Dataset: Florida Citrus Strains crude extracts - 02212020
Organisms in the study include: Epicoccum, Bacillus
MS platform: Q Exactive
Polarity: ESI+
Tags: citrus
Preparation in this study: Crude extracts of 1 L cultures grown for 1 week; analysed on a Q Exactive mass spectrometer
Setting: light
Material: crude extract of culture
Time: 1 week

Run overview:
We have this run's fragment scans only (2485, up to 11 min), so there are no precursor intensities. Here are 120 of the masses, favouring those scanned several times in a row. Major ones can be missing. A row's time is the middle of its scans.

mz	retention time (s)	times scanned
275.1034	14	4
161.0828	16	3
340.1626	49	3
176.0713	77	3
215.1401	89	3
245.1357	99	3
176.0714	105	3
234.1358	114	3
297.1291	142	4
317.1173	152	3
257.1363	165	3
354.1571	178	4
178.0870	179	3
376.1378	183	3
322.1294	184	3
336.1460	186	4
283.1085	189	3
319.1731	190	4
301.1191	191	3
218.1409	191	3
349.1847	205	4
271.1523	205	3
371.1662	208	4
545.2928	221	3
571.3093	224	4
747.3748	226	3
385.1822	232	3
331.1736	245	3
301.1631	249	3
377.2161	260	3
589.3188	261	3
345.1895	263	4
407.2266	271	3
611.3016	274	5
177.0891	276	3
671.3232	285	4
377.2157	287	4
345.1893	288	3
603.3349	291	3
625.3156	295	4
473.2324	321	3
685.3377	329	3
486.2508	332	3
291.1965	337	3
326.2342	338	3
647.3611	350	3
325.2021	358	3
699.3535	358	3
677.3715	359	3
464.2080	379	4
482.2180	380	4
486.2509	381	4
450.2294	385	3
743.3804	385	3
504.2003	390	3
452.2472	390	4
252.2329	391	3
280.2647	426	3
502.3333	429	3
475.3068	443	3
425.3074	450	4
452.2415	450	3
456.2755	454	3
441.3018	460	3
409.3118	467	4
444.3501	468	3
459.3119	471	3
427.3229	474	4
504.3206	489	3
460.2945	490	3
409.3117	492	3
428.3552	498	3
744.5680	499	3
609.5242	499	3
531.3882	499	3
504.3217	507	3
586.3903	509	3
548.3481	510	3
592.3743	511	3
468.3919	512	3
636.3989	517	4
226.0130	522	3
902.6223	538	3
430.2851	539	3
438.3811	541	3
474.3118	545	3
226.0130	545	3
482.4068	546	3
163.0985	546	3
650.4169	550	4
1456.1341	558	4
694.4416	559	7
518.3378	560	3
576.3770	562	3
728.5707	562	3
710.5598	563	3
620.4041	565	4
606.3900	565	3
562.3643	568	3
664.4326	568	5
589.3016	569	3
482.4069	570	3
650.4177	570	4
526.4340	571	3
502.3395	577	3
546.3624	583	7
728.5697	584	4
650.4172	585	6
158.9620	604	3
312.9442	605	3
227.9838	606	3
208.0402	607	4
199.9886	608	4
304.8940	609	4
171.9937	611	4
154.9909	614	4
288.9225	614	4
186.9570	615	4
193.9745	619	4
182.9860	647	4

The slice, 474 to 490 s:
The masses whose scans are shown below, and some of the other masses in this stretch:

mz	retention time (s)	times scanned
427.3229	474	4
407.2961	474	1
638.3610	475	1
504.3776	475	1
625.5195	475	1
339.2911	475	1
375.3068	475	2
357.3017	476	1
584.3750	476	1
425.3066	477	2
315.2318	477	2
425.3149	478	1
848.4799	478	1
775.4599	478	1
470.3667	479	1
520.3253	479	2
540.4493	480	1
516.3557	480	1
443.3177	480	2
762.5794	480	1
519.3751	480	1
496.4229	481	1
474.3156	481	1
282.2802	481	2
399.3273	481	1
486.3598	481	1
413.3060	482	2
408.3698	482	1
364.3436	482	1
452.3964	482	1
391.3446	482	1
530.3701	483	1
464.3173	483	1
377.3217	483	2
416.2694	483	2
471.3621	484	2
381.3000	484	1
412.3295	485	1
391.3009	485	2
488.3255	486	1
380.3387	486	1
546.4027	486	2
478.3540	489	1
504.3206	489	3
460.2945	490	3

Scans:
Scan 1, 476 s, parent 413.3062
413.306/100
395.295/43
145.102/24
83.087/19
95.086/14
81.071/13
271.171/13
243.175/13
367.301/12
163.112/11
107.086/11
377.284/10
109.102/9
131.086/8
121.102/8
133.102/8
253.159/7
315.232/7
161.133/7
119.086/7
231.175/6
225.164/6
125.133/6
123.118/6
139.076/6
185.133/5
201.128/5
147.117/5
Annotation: The ion is C27H41O3+. (p = 0.98).
Peaks:
  81.071: C6H9+
  83.087: C6H11+
  95.086: C7H11+
  107.086: C8H11+
  109.102: C8H13+
  119.086: C9H11+
  121.102: C9H13+
  123.118: C9H15+
  125.133: C9H17+
  131.086: C10H11+
  133.102: C10H13+
  139.076: C8H11O2+
  145.102: C11H13+
  147.117: C11H15+
  161.133: C12H17+
  163.112: C11H15O+
  185.133: C14H17+
  201.128: C14H17O+
  225.164: C17H21+
  231.175: C16H23O+
  243.175: C17H23O+
  271.171: C18H23O2+
  367.301: C26H39O+ (CH2O2 lost)
  413.306: C27H41O3+ precursor

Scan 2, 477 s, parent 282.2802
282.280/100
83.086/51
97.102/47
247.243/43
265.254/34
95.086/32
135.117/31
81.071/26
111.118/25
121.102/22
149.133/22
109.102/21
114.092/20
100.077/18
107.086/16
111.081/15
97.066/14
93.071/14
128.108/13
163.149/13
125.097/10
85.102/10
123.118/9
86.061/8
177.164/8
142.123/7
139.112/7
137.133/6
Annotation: Tentatively the lipid FA 18:1 amide (C18H35NO, [M+H]+). (p = 0.52).
Peaks:
  81.071: C6H9+
  83.086: C6H11+
  85.102: C6H13+
  86.061: C4H8NO+
  93.071: C7H9+
  95.086: C7H11+
  97.066: C6H9O+
  97.102: C7H13+
  100.077: C5H10NO+
  107.086: C8H11+
  109.102: C8H13+
  111.081: C7H11O+
  111.118: C8H15+
  114.092: C6H12NO+
  121.102: C9H13+
  123.118: C9H15+
  125.097: C8H13O+
  128.108: C7H14NO+
  135.117: C10H15+
  137.133: C10H17+
  139.112: C9H15O+
  142.123: C8H16NO+
  149.133: C11H17+
  247.243: C18H31+ (H2O + NH3 lost)
  265.254: C18H33O+ (NH3 lost)
  282.280: C18H36NO+ precursor

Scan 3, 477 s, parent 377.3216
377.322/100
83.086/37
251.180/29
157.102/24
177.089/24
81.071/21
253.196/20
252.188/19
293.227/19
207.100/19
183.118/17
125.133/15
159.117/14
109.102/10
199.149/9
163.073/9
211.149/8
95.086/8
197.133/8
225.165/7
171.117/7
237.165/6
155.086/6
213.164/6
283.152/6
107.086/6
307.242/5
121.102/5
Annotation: The ion is C28H41+. (p = 0.94). Likely class: Steroids and steroid derivatives.
Ranked candidates:
  0.10 CC(C)C(C)C=CC(C)C1CCC2C3=CC=C4C=CCCC4(C)C3=CCC21C as [M+H]+
  0.03 1alpha-hydroxyvitamin D2, C=C1C(=CC=C2CCCC3(C)C2CCC3C(C)C=CC(C)C(C)C)CC(O)CC1O as [M+H-2H2O]+
  0.87 none of these
Peaks:
  81.071: C6H9+
  83.086: C6H11+
  95.086: C7H11+
  107.086: C8H11+
  109.102: C8H13+
  121.102: C9H13+
  125.133: C9H17+
  155.086: C12H11+
  157.102: C12H13+
  159.117: C12H15+
  171.117: C13H15+
  183.118: C14H15+
  197.133: C15H17+
  199.149: C15H19+
  211.149: C16H19+
  213.164: C16H21+
  225.165: C17H21+
  237.165: C18H21+
  251.180: C19H23+
  252.188: C19H24+•
  253.196: C19H25+
  293.227: C22H29+ (C6H12 lost)
  307.242: C23H31+ (C5H10 lost)
  377.322: C28H41+ precursor

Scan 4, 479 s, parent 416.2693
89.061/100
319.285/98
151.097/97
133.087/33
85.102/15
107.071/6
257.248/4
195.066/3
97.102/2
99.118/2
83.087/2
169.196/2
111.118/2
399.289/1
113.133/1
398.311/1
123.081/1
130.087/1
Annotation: [M+NH4]+ of C18H38O7S; a weak lead is 2-[2-(2-dodecoxyethoxy)ethoxy]ethyl hydrogen sulfate, CCCCCCCCCCCCOCCOCCOCCOS(=O)(=O)O or something close to it. (p = 0.56). Likely class: Organic sulfuric acids and derivatives.
Peaks:
  85.102: C6H13+
  89.061: C4H9O2+
  107.071: C4H11O3+
  133.087: C6H13O3+
  151.097: C6H15O4+
  257.248: C16H33O2+
  319.285: C18H39O4+ (H3NO3S lost)

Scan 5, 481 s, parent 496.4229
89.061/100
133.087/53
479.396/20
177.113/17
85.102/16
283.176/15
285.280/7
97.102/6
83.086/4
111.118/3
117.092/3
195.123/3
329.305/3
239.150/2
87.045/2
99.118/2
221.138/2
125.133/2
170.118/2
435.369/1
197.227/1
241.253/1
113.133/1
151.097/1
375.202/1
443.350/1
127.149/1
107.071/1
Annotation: [M+NH4]+ of C26H54O7; a weak lead is 3,6,9,12,15,18-Hexaoxadotriacontan-1-ol, CCCCCCCCCCCCCCOCCOCCOCCOCCOCCOCCO or something close to it. (p = 0.52). Likely class: Organooxygen compounds.
Ranked candidates for C26H54O7 [M+NH4]+:
  0.36 3,6,9,12,15,18-Hexaoxadotriacontan-1-ol, CCCCCCCCCCCCCCOCCOCCOCCOCCOCCOCCO
  0.64 none of these
Peaks:
  83.086: C6H11+
  85.102: C6H13+
  97.102: C7H13+
  283.176: C12H27O7+
  479.396: C26H55O7+ (NH3 lost)

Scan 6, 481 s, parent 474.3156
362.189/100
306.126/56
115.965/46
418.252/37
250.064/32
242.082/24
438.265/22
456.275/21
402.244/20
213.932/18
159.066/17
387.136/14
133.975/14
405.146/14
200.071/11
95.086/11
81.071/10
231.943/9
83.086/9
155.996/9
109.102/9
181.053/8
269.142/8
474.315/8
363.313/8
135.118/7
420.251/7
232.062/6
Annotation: Best ion formula, uncertain: C28H45NO3P+. (p = 0.71). Likely class: Benzene and substituted derivatives. This scan alone may not settle the call.
Ranked candidates for C28H44NO3P [M+H]+:
  0.11 CC(C)(C)c1ccc(OP(N)(=O)Oc2ccc(C(C)(C)C)cc2C(C)(C)C)c(C(C)(C)C)c1 (in silico)
  0.89 none of these
Peaks:
  81.071: C6H9+
  83.086: C6H11+
  95.086: C7H11+
  109.102: C8H13+
  135.118: C10H15+
  250.064: C12H13NO3P+
  306.126: C16H21NO3P+
  362.189: C20H29NO3P+
  418.252: C24H37NO3P+ (C4H8 lost)
  474.315: C28H45NO3P+ precursor

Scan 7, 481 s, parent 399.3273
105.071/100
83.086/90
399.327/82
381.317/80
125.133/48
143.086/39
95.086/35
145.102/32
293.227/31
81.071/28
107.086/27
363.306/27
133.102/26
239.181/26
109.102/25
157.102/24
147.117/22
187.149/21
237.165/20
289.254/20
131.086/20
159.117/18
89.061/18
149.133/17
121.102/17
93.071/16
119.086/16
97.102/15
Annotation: The ion is C27H43O2+. (p = 1.00). Likely class: Steroids and steroid derivatives.
Peaks:
  81.071: C6H9+
  83.086: C6H11+
  93.071: C7H9+
  95.086: C7H11+
  97.102: C7H13+
  105.071: C8H9+
  107.086: C8H11+
  109.102: C8H13+
  119.086: C9H11+
  121.102: C9H13+
  125.133: C9H17+
  131.086: C10H11+
  133.102: C10H13+
  143.086: C11H11+
  145.102: C11H13+
  147.117: C11H15+
  149.133: C11H17+
  157.102: C12H13+
  159.117: C12H15+
  187.149: C14H19+
  239.181: C18H23+
  289.254: C20H33O+
  363.306: C27H39+ (2 H2O lost)
  381.317: C27H41O+ (H2O lost)
  399.327: C27H43O2+ precursor

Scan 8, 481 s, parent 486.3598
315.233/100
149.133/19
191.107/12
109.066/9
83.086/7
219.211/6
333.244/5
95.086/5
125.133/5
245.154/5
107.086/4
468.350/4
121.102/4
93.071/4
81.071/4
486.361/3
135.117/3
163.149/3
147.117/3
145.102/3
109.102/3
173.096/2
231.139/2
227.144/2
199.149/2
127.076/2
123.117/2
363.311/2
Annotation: Best ion formula, uncertain: C30H48NO4+. This ion alone may not settle the call. (p = 0.71).
Peaks:
  81.071: C6H9+
  83.086: C6H11+
  93.071: C7H9+
  95.086: C7H11+
  107.086: C8H11+
  109.066: C7H9O+
  121.102: C9H13+
  125.133: C9H17+
  149.133: C11H17+
  191.107: C12H15O2+
  219.211: C16H27+
  245.154: C16H21O2+
  315.233: C21H31O2+
  333.244: C21H33O3+
  468.350: C30H46NO3+ (H2O lost)
  486.361: C30H48NO4+ precursor

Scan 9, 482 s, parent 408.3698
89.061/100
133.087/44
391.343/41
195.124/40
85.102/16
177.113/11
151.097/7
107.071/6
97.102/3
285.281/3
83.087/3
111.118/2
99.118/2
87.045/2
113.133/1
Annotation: [M+NH4]+ of C22H46O5; a weak lead is 2-[2-[2-(2-tetradecoxyethoxy)ethoxy]ethoxy]ethanol, CCCCCCCCCCCCCCOCCOCCOCCOCCO or something close to it. (p = 0.52). Likely class: Organooxygen compounds.
Ranked candidates for C22H46O5 [M+NH4]+:
  0.40 2-[2-[2-(2-tetradecoxyethoxy)ethoxy]ethoxy]ethanol, CCCCCCCCCCCCCCOCCOCCOCCOCCO
  0.60 none of these
Peaks:
  85.102: C6H13+
  107.071: C4H11O3+
  151.097: C6H15O4+
  195.124: C8H19O5+
  391.343: C22H47O5+ (NH3 lost)

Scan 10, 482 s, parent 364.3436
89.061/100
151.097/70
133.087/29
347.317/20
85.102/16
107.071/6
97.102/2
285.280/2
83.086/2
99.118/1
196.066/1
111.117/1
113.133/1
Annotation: [M+NH4]+ of C20H42O4; a weak lead is 2-[2-(2-tetradecoxyethoxy)ethoxy]ethanol, CCCCCCCCCCCCCCOCCOCCOCCO or something close to it. (p = 0.53). Likely class: Organooxygen compounds.
Ranked candidates for C20H42O4 [M+NH4]+:
  0.36 2-[2-(2-tetradecoxyethoxy)ethoxy]ethanol, CCCCCCCCCCCCCCOCCOCCOCCO
  0.64 none of these
Peaks:
  85.102: C6H13+
  107.071: C4H11O3+
  151.097: C6H15O4+
  347.317: C20H43O4+ (NH3 lost)

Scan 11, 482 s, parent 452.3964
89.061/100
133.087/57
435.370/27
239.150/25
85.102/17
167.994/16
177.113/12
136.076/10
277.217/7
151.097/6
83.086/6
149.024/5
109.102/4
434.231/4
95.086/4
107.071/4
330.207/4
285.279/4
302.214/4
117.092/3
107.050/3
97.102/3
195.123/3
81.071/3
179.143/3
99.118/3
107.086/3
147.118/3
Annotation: [M+NH4]+ of C24H50O6; a weak lead is CCCCCCCCCCCCCCOCCOCCOCCOCCOCCO or something close to it. (p = 0.52). Likely class: Organooxygen compounds.
Ranked candidates for C24H50O6 [M+NH4]+:
  0.22 CCCCCCCCCCCCCCOCCOCCOCCOCCOCCO
  0.78 none of these
Peaks:
  83.086: C6H11+
  85.102: C6H13+
  109.102: C8H13+
  151.097: C6H15O4+
  239.150: C10H23O6+
  435.370: C24H51O6+ (NH3 lost)

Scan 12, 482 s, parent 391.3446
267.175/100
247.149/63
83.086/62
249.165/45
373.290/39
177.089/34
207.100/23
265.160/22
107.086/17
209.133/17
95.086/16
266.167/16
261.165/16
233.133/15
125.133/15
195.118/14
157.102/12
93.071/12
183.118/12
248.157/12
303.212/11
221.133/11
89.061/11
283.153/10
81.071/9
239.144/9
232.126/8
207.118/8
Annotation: Elutes with scan 9, and the two masses fit one molecule, C22H46O5, as [M+NH4]+ there and [M+H]+ here. Without that clue: By mass alone: 157.102 C12H13+, 125.133 C9H17+, 107.086 C8H11+, 95.086 C7H11+, 93.071 C7H9+, 89.061 C4H9O2+, 83.086 C6H11+, 81.071 C6H9+.

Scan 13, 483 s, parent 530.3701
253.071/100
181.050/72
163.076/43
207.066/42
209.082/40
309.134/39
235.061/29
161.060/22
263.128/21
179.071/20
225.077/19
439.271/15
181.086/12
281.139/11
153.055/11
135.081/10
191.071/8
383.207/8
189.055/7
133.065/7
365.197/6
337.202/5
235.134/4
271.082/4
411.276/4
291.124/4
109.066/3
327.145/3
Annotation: Ion C28H52NO8+, likely [M+NH4]+ of C28H48O8; structure open. (p = 0.88).
Peaks:
  133.065: C9H9O+
  135.081: C9H11O+
  153.055: C8H9O3+
  161.060: C10H9O2+
  163.076: C10H11O2+
  179.071: C10H11O3+
  181.050: C9H9O4+
  189.055: C11H9O3+
  191.071: C11H11O3+
  207.066: C11H11O4+
  209.082: C11H13O4+
  225.077: C11H13O5+
  235.061: C12H11O5+
  235.134: C14H19O3+
  253.071: C12H13O6+
  263.128: C15H19O4+
  271.082: C12H15O7+
  281.139: C15H21O5+

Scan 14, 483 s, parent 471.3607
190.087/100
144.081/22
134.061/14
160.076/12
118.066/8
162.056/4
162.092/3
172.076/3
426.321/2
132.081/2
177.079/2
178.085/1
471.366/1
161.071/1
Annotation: Candidate ion formulas, none certain: C29H47N2O3+, score 0.74. Top candidate: [M+H]+ of C29H46N2O3. Assuming C29H47N2O3+: assigned product ions: 190.087 C11H12NO2+, 162.056 C9H8NO2+, 160.076 C10H10NO+, 144.081 C10H10N+, 134.061 C8H8NO+, 118.066 C8H8N+. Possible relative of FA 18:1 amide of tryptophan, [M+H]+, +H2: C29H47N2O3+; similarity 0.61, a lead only.

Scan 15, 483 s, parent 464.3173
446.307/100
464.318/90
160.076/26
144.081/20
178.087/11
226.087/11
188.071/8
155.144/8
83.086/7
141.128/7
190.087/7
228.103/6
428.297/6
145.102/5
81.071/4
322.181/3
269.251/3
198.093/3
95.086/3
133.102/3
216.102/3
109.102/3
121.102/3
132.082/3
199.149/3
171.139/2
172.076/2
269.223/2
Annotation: The ion is best explained as C30H42NO3+.
Peaks:
  81.071: C6H9+
  83.086: C6H11+
  141.128: C9H17O+
  144.081: C10H10N+
  145.102: C11H13+
  155.144: C10H19O+
  160.076: C10H10NO+
  178.087: C10H12NO2+
  188.071: C11H10NO2+
  190.087: C11H12NO2+
  226.087: C14H12NO2+
  228.103: C14H14NO2+
  428.297: C30H38NO+ (2 H2O lost)
  446.307: C30H40NO2+ (H2O lost)
  464.318: C30H42NO3+ precursor

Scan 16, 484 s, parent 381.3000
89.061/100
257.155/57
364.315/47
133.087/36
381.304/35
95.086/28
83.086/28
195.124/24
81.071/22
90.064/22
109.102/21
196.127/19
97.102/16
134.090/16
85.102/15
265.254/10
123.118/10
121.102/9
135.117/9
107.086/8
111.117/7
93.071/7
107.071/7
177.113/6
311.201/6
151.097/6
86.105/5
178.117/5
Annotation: Best ion formula, uncertain: C23H41O4+.
Peaks:
  81.071: C6H9+
  83.086: C6H11+
  85.102: C6H13+
  93.071: C7H9+
  95.086: C7H11+
  97.102: C7H13+
  107.071: C4H11O3+
  107.086: C8H11+
  109.102: C8H13+
  111.117: C8H15+
  121.102: C9H13+
  123.118: C9H15+
  135.117: C10H15+
  151.097: C6H15O4+
  265.254: C18H33O+
  381.304: C23H41O4+ precursor

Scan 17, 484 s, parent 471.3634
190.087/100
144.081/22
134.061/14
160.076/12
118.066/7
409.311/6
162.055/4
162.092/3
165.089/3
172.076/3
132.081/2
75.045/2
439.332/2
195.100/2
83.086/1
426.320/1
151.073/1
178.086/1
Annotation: Candidate ion formulas, none certain: C26H51N2O3S+, score 0.69. Top candidate: [M+H]+ of C26H50N2O3S. Assuming C26H51N2O3S+: fragment formulas: 190.087 C11H12NO2+, 162.055 C9H8NO2+, 160.076 C10H10NO+, 144.081 C10H10N+, 134.061 C8H8NO+, 118.066 C8H8N+.

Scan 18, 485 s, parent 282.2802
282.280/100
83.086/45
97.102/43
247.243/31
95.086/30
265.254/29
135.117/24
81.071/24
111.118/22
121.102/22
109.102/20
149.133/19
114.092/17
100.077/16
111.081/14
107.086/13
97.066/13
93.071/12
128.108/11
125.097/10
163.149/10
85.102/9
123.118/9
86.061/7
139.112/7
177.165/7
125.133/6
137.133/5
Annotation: Tentatively the lipid FA 18:1 amide (C18H35NO, [M+H]+). (p = 0.52).
Peaks:
  81.071: C6H9+
  83.086: C6H11+
  85.102: C6H13+
  86.061: C4H8NO+
  93.071: C7H9+
  95.086: C7H11+
  97.066: C6H9O+
  97.102: C7H13+
  100.077: C5H10NO+
  107.086: C8H11+
  109.102: C8H13+
  111.081: C7H11O+
  111.118: C8H15+
  114.092: C6H12NO+
  121.102: C9H13+
  123.118: C9H15+
  125.097: C8H13O+
  125.133: C9H17+
  128.108: C7H14NO+
  135.117: C10H15+
  137.133: C10H17+
  139.112: C9H15O+
  149.133: C11H17+
  247.243: C18H31+ (H2O + NH3 lost)
  265.254: C18H33O+ (NH3 lost)
  282.280: C18H36NO+ precursor

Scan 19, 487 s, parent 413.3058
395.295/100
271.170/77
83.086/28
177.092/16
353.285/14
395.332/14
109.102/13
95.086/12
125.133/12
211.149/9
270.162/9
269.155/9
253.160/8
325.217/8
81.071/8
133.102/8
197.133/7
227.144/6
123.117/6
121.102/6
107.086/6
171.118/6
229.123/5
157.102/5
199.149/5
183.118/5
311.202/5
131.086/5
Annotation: Best ion formula, uncertain: C27H41O3+. This scan alone may not settle the call. (p = 0.78).
Peaks:
  81.071: C6H9+
  83.086: C6H11+
  95.086: C7H11+
  107.086: C8H11+
  109.102: C8H13+
  121.102: C9H13+
  123.117: C9H15+
  125.133: C9H17+
  131.086: C10H11+
  133.102: C10H13+
  157.102: C12H13+
  171.118: C13H15+
  177.092: C11H13O2+
  183.118: C14H15+
  197.133: C15H17+
  199.149: C15H19+
  211.149: C16H19+
  227.144: C16H19O+
  229.123: C15H17O2+
  253.160: C18H21O+
  269.155: C18H21O2+
  271.170: C18H23O2+
  311.202: C21H27O2+
  325.217: C22H29O2+ (C5H12O lost)
  353.285: C25H37O+ (C2H4O2 lost)
  395.295: C27H39O2+ (H2O lost)

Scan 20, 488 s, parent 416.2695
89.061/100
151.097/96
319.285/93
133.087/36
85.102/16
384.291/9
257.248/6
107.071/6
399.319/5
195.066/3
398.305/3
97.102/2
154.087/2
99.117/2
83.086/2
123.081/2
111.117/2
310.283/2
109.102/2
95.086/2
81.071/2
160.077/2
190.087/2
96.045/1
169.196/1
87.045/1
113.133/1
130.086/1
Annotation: [M+NH4]+ of C18H38O7S; a weak lead is 2-[2-(2-dodecoxyethoxy)ethoxy]ethyl hydrogen sulfate, CCCCCCCCCCCCOCCOCCOCCOS(=O)(=O)O or something close to it. (p = 0.55). Likely class: Organic sulfuric acids and derivatives.
Peaks:
  85.102: C6H13+
  89.061: C4H9O2+
  107.071: C4H11O3+
  133.087: C6H13O3+
  151.097: C6H15O4+
  257.248: C16H33O2+
  319.285: C18H39O4+ (H3NO3S lost)

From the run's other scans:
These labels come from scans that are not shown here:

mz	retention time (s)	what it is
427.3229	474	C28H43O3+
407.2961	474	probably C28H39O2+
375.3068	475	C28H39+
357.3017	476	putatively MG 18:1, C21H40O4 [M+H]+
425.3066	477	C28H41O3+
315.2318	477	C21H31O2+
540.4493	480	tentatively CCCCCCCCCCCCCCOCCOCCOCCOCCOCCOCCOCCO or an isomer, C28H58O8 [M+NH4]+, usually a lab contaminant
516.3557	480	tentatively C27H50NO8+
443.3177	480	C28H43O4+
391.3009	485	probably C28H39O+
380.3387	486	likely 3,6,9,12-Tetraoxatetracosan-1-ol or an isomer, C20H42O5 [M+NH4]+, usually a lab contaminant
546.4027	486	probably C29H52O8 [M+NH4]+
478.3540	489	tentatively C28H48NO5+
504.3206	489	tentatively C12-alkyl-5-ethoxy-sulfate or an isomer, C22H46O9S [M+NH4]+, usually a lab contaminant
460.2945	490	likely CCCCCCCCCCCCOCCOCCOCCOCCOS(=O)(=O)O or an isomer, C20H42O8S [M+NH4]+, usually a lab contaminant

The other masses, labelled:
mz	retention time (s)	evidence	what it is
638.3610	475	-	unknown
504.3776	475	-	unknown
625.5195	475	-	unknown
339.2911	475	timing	probably [M+H-H2O]+ of the molecule that gives 357.3017 (putatively MG 18:1)
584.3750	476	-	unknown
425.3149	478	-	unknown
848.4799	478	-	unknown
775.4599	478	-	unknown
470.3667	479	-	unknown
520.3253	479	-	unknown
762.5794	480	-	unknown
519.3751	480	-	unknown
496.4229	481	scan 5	tentatively 3,6,9,12,15,18-Hexaoxadotriacontan-1-ol or an isomer, C26H54O7 [M+NH4]+, usually a lab contaminant
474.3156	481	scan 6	tentatively C28H45NO3P+
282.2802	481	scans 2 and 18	tentatively FA 18:1 amide, C18H35NO [M+H]+, usually a lab contaminant
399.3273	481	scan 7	C27H43O2+
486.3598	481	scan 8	tentatively C30H48NO4+
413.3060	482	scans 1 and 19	C27H41O3+
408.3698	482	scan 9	tentatively 2-[2-[2-(2-tetradecoxyethoxy)ethoxy]ethoxy]ethanol or an isomer, C22H46O5 [M+NH4]+, usually a lab contaminant
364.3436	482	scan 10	tentatively 2-[2-(2-tetradecoxyethoxy)ethoxy]ethanol or an isomer, C20H42O4 [M+NH4]+, usually a lab contaminant
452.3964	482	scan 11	tentatively CCCCCCCCCCCCCCOCCOCCOCCOCCOCCO or an isomer, C24H50O6 [M+NH4]+, usually a lab contaminant
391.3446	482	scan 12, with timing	probably [M+H]+ of the molecule that gives 408.3698 (C22H46O5), usually a lab contaminant
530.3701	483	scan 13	probably C28H48O8 [M+NH4]+
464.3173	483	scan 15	C30H42NO3+
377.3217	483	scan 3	C28H41+
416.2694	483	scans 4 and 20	tentatively 2-[2-(2-dodecoxyethoxy)ethoxy]ethyl hydrogen sulfate or an isomer, C18H38O7S [M+NH4]+, usually a lab contaminant
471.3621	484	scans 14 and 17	unknown
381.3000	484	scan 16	tentatively C23H41O4+
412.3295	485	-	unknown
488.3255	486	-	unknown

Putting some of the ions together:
- At 476 s, 2 masses probably come from one molecule, putatively MG 18:1 (C21H40O4): 357.3017 [M+H]+ and 339.2911 [M+H-H2O]+.
- At 482 s, 2 masses probably come from one molecule, tentatively 2-[2-[2-(2-tetradecoxyethoxy)ethoxy]ethoxy]ethanol or an isomer (C22H46O5), usually a lab contaminant: 408.3698 [M+NH4]+ and 391.3446 [M+H]+.